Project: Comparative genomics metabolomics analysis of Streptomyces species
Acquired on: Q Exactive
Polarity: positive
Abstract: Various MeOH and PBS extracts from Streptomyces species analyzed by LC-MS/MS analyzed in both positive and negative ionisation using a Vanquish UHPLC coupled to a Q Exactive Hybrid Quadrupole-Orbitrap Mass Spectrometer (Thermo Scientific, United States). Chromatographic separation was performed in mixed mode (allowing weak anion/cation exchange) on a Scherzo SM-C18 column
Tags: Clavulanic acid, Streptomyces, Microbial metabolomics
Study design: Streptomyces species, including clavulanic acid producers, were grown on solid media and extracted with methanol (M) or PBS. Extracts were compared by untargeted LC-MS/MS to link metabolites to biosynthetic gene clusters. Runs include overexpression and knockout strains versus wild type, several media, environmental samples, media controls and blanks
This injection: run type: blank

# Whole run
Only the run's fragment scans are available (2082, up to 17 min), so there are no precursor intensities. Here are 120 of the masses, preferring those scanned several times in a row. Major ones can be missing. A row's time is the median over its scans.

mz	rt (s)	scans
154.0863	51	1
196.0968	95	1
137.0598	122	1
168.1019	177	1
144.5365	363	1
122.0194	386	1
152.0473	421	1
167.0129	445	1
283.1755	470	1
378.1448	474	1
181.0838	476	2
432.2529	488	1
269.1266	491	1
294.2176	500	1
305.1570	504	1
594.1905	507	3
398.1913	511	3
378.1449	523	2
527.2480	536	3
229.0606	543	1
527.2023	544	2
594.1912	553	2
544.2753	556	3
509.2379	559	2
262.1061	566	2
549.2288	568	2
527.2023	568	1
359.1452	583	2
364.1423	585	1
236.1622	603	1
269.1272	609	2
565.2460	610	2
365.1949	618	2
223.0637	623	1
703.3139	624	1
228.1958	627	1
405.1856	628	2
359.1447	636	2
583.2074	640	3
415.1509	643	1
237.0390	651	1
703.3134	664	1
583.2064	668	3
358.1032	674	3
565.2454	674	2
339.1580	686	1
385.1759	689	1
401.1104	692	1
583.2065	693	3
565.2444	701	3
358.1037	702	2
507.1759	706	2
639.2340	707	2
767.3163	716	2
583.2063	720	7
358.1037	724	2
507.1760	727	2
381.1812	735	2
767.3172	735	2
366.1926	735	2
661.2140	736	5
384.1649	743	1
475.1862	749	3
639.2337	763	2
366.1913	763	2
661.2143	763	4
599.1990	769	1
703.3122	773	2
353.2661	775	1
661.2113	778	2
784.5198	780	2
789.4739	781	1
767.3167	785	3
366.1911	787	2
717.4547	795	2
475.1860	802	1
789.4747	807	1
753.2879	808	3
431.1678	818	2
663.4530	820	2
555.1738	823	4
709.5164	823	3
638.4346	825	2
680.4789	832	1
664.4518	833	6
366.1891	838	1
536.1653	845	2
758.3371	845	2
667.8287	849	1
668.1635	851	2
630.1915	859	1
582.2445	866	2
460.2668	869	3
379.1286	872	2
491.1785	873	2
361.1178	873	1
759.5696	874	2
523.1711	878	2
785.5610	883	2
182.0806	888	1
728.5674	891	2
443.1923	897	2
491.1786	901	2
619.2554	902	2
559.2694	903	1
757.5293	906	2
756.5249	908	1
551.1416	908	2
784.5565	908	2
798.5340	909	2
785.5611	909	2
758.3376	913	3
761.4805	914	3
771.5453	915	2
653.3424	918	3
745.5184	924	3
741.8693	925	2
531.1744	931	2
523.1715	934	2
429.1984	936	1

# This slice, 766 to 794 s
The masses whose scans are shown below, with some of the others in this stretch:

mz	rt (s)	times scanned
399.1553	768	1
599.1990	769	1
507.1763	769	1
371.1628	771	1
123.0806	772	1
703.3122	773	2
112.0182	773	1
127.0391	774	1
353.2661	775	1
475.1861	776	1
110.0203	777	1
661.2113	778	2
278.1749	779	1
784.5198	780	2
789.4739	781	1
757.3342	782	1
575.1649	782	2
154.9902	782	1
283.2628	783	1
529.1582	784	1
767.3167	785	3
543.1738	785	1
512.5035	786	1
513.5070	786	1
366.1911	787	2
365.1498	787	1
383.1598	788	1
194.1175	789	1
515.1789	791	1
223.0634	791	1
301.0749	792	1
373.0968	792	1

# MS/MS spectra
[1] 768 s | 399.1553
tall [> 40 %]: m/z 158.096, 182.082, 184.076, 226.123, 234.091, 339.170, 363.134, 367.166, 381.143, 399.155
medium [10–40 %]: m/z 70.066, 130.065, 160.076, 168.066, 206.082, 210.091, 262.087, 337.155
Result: Level 4: C21H22N2O6 | [M+H]+.
Assigned peaks:
- 70.066 C4H8N+
- 130.065 C9H8N+
- 158.096 C11H12N+
- 160.076 C10H10NO+
- 168.066 C8H10NO3+
- 182.082 C9H12NO3+
- 184.076 C12H10NO+
- 206.082 C11H12NO3+ loss of C10H11NO3
- 210.091 C14H12NO+ loss of C7H11NO5
- 226.123 C15H16NO+ loss of C6H7NO5
- 234.091 C16H12NO+ loss of C5H11NO5
- 262.087 C17H12NO2+ loss of C4H11NO4
- 337.155 C20H21N2O3+ loss of CH2O3
- 363.134 C21H19N2O4+ loss of 2 H2O
- 399.155 C21H23N2O6+ (precursor)

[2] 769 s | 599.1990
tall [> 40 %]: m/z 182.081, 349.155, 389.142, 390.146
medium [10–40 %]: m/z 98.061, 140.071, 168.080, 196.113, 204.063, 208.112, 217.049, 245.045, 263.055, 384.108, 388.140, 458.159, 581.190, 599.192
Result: Formula candidates: C28H31N4O11+, score 0.19; C29H35N4O6S2+, score 0.13. Mass differences fit H2O to 581.190. Fragments with one fitting formula: 140.071 C7H10NO2+, 98.061 C5H8NO+.

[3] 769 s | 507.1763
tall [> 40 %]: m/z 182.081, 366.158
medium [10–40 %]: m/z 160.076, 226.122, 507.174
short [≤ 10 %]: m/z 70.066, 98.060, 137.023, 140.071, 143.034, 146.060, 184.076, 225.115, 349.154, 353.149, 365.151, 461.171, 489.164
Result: Likely calcium adduct ion: CaC17H38NO11Cl+.

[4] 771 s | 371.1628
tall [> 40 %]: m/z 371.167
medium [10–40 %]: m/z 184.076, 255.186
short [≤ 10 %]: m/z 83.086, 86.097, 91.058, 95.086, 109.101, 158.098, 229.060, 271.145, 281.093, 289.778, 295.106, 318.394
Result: Fragments with one fitting formula: 109.101 C8H13+, 95.086 C7H11+, 86.097 C5H12N+, 83.086 C6H11+.

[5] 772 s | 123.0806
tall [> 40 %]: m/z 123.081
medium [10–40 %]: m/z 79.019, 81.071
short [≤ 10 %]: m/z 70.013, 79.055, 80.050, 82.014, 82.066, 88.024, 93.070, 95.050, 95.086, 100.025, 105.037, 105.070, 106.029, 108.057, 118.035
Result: C8H11O+; most likely C8H10O as [M+H]+. No structure assigned.
Assigned peaks:
- 79.019 C5H3O+ loss of C3H8
- 79.055 C6H7+ loss of C2H4O
- 81.071 C6H9+ loss of C2H2O
- 93.070 C7H9+ loss of CH2O
- 95.050 C6H7O+ loss of C2H4
- 95.086 C7H11+ loss of CO
- 105.070 C8H9+ loss of H2O
- 123.081 C8H11O+ (precursor)
Structure candidates for C8H10O [M+H]+, most likely first:
- 4-Ethylphenol, CCc1ccc(O)cc1 (0.07)
- 1-Phenylethanol, CC(O)c1ccccc1 (0.05)
- 2-Methylbenzyl alcohol, Cc1ccccc1CO (0.04)
- 2,6-Xylenol, Cc1cccc(C)c1O (0.03)
- none of these (0.81)

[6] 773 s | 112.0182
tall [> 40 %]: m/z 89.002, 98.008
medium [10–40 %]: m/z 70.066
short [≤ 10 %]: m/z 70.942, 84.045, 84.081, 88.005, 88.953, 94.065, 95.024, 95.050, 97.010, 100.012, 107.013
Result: No confident match or formula.

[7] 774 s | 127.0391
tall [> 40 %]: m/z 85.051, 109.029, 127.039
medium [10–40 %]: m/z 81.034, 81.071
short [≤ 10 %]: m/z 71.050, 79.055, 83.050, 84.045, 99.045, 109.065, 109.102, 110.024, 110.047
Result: Composition C6H7O3+; not identified further. Likely class: Phenols.
Assigned peaks:
- 71.050 C4H7O+ loss of C2O2
- 81.034 C5H5O+ loss of CH2O2
- 99.045 C5H7O2+ loss of CO
- 109.029 C6H5O2+ loss of H2O
- 127.039 C6H7O3+ (precursor)

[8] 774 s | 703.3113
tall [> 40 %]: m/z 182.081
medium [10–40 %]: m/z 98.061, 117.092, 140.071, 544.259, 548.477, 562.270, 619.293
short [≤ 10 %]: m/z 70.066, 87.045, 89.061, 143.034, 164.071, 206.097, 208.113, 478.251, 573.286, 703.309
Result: Fragments with one fitting formula: 143.034 C6H7O4+, 140.071 C7H10NO2+, 117.092 C6H13O2+, 98.061 C5H8NO+, 87.045 C4H7O2+.

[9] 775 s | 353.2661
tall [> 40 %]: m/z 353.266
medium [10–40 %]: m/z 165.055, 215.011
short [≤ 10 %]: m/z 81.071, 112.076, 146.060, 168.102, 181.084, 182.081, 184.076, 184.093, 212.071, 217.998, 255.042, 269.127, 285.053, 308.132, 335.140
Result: Fragments with one fitting formula: 112.076 C6H10NO+, 81.071 C6H9+.

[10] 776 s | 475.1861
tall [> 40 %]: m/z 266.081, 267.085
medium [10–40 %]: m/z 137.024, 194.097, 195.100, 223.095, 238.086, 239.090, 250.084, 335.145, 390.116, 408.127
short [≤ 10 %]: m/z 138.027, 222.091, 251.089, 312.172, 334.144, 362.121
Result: No annotation.

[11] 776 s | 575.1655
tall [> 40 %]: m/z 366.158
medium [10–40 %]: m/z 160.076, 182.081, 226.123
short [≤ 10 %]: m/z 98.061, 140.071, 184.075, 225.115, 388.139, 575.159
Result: Formula candidates: C30H27N2O10+, score 0.18. Fragments with one fitting formula: 140.071 C7H10NO2+.

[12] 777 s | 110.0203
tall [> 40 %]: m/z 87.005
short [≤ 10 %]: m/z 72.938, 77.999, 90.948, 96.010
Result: Reads as inorganic or metal-containing ion.

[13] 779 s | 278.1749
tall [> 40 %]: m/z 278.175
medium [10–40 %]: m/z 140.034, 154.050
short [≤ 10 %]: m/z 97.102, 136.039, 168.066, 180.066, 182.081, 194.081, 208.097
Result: Neutral formula C16H23NO3 ([M+H]+); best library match 2-hydroxy-6,6a,8,10-tetramethyl-6,7,8,9,10,10a-hexahydroisochromeno[4,3-c]pyridin-1-one, SMILES CC1CC(C)C2c3c(ccn(O)c3=O)OC(C)C2(C)C1.
Assigned peaks:
- 136.039 C7H6NO2+ loss of C9H18O
- 140.034 C6H6NO3+ loss of C10H18
- 154.050 C7H8NO3+ loss of C9H16
- 168.066 C8H10NO3+ loss of C8H14
- 180.066 C9H10NO3+ loss of C7H14
- 182.081 C9H12NO3+ loss of C7H12
- 194.081 C10H12NO3+ loss of C6H12
- 208.097 C11H14NO3+ loss of C5H10
- 278.175 C16H24NO3+ (precursor)

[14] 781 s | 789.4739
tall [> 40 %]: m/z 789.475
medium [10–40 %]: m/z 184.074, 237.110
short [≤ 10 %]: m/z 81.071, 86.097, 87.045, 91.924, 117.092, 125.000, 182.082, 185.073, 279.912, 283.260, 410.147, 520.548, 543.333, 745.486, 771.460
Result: Mass differences fit CO2 to 745.486. Fragments with one fitting formula: 117.092 C6H13O2+, 87.045 C4H7O2+, 86.097 C5H12N+, 81.071 C6H9+.

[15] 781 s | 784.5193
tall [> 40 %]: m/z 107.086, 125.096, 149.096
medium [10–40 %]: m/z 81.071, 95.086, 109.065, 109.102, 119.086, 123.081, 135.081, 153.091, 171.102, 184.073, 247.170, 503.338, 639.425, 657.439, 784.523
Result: [M+NH4]+ of C42H70O12; a weak lead is COC1CC(CC2CCC(C)C(C(C)C(=O)O)O2)OC2(OC(C)(C3CCC(C)(C4OC(C5OC(O)(COC(C)=O)C(C)CC5C)CC4C)O3)CC2C)C1C or something close to it.
Assigned peaks:
- 81.071 C6H9+
- 95.086 C7H11+
- 107.086 C8H11+
- 109.065 C7H9O+
- 109.102 C8H13+
- 119.086 C9H11+
- 123.081 C8H11O+
- 125.096 C8H13O+
- 135.081 C9H11O+
- 149.096 C10H13O+
- 153.091 C9H13O2+
- 171.102 C9H15O3+
- 247.170 C16H23O2+
- 503.338 C30H47O6+
- 657.439 C39H61O8+
- 784.523 C42H74NO12+ (precursor)
Structure candidates for C42H70O12 [M+NH4]+, most likely first:
- COC1CC(CC2CCC(C)C(C(C)C(=O)O)O2)OC2(OC(C)(C3CCC(C)(C4OC(C5OC(O)(COC(C)=O)C(C)CC5C)CC4C)O3)CC2C)C1C (0.39)
- none of these (0.61)

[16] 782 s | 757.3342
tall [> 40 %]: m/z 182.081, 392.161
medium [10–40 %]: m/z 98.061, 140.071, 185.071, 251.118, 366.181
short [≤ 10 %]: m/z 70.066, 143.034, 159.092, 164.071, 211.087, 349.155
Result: Formula candidates: C30H53N4O18+, score 0.22. Fragments with one fitting formula: 140.071 C7H10NO2+, 98.061 C5H8NO+.

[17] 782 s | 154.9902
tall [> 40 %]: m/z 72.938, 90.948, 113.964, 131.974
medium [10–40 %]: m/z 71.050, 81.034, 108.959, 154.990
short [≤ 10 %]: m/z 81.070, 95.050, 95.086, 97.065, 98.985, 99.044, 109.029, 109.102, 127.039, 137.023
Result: Reads as inorganic or metal-containing ion.

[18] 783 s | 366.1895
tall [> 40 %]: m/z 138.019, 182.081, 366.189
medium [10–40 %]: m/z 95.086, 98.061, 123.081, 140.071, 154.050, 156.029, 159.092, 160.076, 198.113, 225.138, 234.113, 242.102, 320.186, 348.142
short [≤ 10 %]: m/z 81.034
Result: Mass differences fit CH2O2 to 320.186. Fragments with one fitting formula: 159.092 C10H11N2+, 154.050 C7H8NO3+, 140.071 C7H10NO2+, 123.081 C8H11O+, 98.061 C5H8NO+, 95.086 C7H11+, 81.034 C5H5O+.

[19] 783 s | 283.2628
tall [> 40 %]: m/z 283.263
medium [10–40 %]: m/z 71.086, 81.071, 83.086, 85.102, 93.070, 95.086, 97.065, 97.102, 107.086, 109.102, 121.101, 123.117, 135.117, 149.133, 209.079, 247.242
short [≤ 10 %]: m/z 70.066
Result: Mass differences fit 2 H2O to 247.242. Fragments with one fitting formula: 123.117 C9H15+, 109.102 C8H13+, 97.102 C7H13+, 97.065 C6H9O+, 95.086 C7H11+, 85.102 C6H13+, 83.086 C6H11+, 81.071 C6H9+, 71.086 C5H11+, 70.066 C4H8N+.

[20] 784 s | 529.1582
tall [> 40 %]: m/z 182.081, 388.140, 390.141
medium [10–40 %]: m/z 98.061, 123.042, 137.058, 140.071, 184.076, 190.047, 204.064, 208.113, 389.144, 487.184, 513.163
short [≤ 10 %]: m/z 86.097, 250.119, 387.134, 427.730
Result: Formula candidates: C27H26N2NaO8+, score 0.16. Mass differences fit C2H8NO4P to 388.140. Fragments with one fitting formula: 140.071 C7H10NO2+, 98.061 C5H8NO+, 86.097 C5H12N+.

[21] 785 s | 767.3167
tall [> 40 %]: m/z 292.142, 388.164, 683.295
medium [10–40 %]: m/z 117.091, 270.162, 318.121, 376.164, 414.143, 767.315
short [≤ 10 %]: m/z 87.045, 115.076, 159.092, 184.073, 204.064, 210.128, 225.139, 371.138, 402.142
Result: Fragments with one fitting formula: 159.092 C10H11N2+, 117.091 C6H13O2+, 115.076 C6H11O2+, 87.045 C4H7O2+.

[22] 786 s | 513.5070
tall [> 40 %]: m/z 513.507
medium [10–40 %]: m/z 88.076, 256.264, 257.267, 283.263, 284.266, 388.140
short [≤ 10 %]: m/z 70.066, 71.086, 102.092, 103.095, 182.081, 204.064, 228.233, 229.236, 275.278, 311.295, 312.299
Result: Composition C32H66NO3+; not identified further. The selected precursor is its M+1 isotope peak.

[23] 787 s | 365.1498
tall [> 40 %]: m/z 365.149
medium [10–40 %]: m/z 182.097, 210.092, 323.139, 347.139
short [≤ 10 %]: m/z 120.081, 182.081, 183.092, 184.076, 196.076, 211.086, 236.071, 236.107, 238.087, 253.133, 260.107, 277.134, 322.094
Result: Composition C21H21N2O4+; not identified further.
Assigned peaks:
- 120.081 C8H10N+
- 182.081 C9H12NO3+ loss of C12H9NO
- 182.097 C13H12N+ loss of C8H9NO4
- 183.092 C12H11N2+ loss of C9H10O4
- 184.076 C12H10NO+ loss of C9H11NO3
- 196.076 C13H10NO+ loss of C8H11NO3
- 210.092 C14H12NO+ loss of C7H9NO3
- 211.086 C13H11N2O+ loss of C8H10O3
- 236.071 C15H10NO2+ loss of C6H11NO2
- 236.107 C16H14NO+ loss of C5H7NO3
- 238.087 C15H12NO2+ loss of C6H9NO2
- 260.107 C18H14NO+ loss of C3H7NO3
- 277.134 C18H17N2O+ loss of C3H4O3
- 323.139 C19H19N2O3+ loss of C2H2O
- 347.139 C21H19N2O3+ loss of H2O
- 365.149 C21H21N2O4+ (precursor)

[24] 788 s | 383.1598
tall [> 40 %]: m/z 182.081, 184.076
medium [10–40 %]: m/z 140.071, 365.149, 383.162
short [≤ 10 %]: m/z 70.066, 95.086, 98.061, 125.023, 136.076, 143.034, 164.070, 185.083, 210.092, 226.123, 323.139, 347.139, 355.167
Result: Ion C21H23N2O5+; neutral C21H22N2O5, RDBE 12; structure open.
Assigned peaks:
- 70.066 C4H8N+
- 98.061 C5H8NO+
- 140.071 C7H10NO2+
- 143.034 C6H7O4+
- 182.081 C9H12NO3+
- 184.076 C12H10NO+ loss of C9H13NO4
- 210.092 C14H12NO+ loss of C7H11NO4
- 226.123 C15H16NO+ loss of C6H7NO4
- 323.139 C19H19N2O3+ loss of C2H4O2
- 347.139 C21H19N2O3+ loss of 2 H2O
- 365.149 C21H21N2O4+ loss of H2O
- 383.162 C21H23N2O5+ (precursor)

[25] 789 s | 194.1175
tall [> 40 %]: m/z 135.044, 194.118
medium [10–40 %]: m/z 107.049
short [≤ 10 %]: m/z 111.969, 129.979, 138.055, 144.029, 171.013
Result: [M]+ of C11H16NO2; a weak lead is (4-carboxyphenyl)methyl-trimethylazanium, C[N+](C)(C)Cc1ccc(C(=O)O)cc1 or something close to it.
Assigned peaks:
- 107.049 C7H7O+ loss of C4H9NO
- 135.044 C8H7O2+ loss of C3H9N
- 194.118 C11H16NO2+ (precursor)
Structure candidates for C11H16NO2 [M]+, most likely first:
- (4-carboxyphenyl)methyl-trimethylazanium, C[N+](C)(C)Cc1ccc(C(=O)O)cc1 (0.48)
- (3-carboxyphenyl)methyl-trimethylazanium, C[N+](C)(C)Cc1cccc(C(=O)O)c1 (0.06)
- none of these (0.46)

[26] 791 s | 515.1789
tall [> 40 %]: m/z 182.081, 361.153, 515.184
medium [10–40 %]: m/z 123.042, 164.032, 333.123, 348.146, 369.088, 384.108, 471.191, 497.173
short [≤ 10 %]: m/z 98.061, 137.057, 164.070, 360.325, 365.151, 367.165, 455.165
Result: Mass differences fit CO2 to 471.191. Fragments with one fitting formula: 98.061 C5H8NO+.

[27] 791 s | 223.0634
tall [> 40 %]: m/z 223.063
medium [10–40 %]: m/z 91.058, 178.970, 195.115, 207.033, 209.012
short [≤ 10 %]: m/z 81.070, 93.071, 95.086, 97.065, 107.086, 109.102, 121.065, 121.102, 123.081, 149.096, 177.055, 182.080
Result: Fragments with one fitting formula: 121.065 C8H9O+, 107.086 C8H11+, 97.065 C6H9O+, 95.086 C7H11+, 93.071 C7H9+, 81.070 C6H9+.

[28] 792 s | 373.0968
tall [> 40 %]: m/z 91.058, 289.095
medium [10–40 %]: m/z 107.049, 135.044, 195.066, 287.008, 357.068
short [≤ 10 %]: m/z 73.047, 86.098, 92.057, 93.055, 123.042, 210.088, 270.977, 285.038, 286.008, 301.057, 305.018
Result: Formula candidates: C17H17N4O4S+, score 0.23. Fragments with one fitting formula: 107.049 C7H7O+, 93.055 C3H9O3+.

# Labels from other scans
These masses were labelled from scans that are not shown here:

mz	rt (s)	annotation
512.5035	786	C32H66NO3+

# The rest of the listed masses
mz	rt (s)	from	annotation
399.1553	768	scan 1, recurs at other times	probably C21H22N2O6 [M+H]+ (perhaps background, or a peak's tail)
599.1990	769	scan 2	not assigned
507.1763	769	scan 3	probably a calcium adduct ion
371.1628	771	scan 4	not assigned
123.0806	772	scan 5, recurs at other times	probably C8H10O [M+H]+ (perhaps background, or a peak's tail)
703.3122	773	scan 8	not assigned
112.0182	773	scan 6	not assigned
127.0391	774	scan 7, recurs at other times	C6H7O3+ (perhaps background, or a peak's tail)
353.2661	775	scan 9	not assigned
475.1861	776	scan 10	not assigned
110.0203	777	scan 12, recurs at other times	probably an inorganic or metal-containing ion (perhaps background, or a peak's tail)
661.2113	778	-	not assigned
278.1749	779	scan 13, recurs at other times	putatively 2-hydroxy-6,6a,8,10-tetramethyl-6,7,8,9,10,10a-hexahydroisochromeno[4,3-c]pyridin-1-one, C16H23NO3 [M+H]+ (perhaps background, or a peak's tail)
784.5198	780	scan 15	tentatively COC1CC(CC2CCC(C)C(C(C)C(=O)O)O2)OC2(OC(C)(C3CCC(C)(C4OC(C5OC(O)(COC(C)=O)C(C)CC5C)CC4C)O3)CC2C)C1C or an isomer, C42H70O12 [M+NH4]+
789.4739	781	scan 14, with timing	probably [M+Na]+ of the molecule that gives 784.5198 (C42H70O12)
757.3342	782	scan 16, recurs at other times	not assigned (perhaps background, or a peak's tail)
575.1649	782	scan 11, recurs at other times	not assigned (perhaps background, or a peak's tail)
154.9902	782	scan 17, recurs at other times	probably an inorganic or metal-containing ion (perhaps background, or a peak's tail)
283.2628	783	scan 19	not assigned
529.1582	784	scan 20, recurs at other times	not assigned (perhaps background, or a peak's tail)
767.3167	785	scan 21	not assigned
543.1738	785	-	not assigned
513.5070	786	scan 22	perhaps an isotope peak of C32H66NO3+
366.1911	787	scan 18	not assigned
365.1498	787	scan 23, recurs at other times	C21H21N2O4+ (perhaps background, or a peak's tail)
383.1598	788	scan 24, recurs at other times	C21H23N2O5+ (perhaps background, or a peak's tail)
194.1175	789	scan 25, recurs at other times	tentatively (4-carboxyphenyl)methyl-trimethylazanium or an isomer, C11H16NO2 [M]+, usually a lab contaminant (perhaps background, or a peak's tail)
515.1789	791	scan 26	not assigned
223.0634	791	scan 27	not assigned
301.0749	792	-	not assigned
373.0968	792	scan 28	not assigned

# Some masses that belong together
- At 780 s, 2 masses probably come from one molecule, tentatively COC1CC(CC2CCC(C)C(C(C)C(=O)O)O2)OC2(OC(C)(C3CCC(C)(C4OC(C5OC(O)(COC(C)=O)C(C)CC5C)CC4C)O3)CC2C)C1C or an isomer (C42H70O12): 784.5198 [M+NH4]+ and 789.4739 [M+Na]+.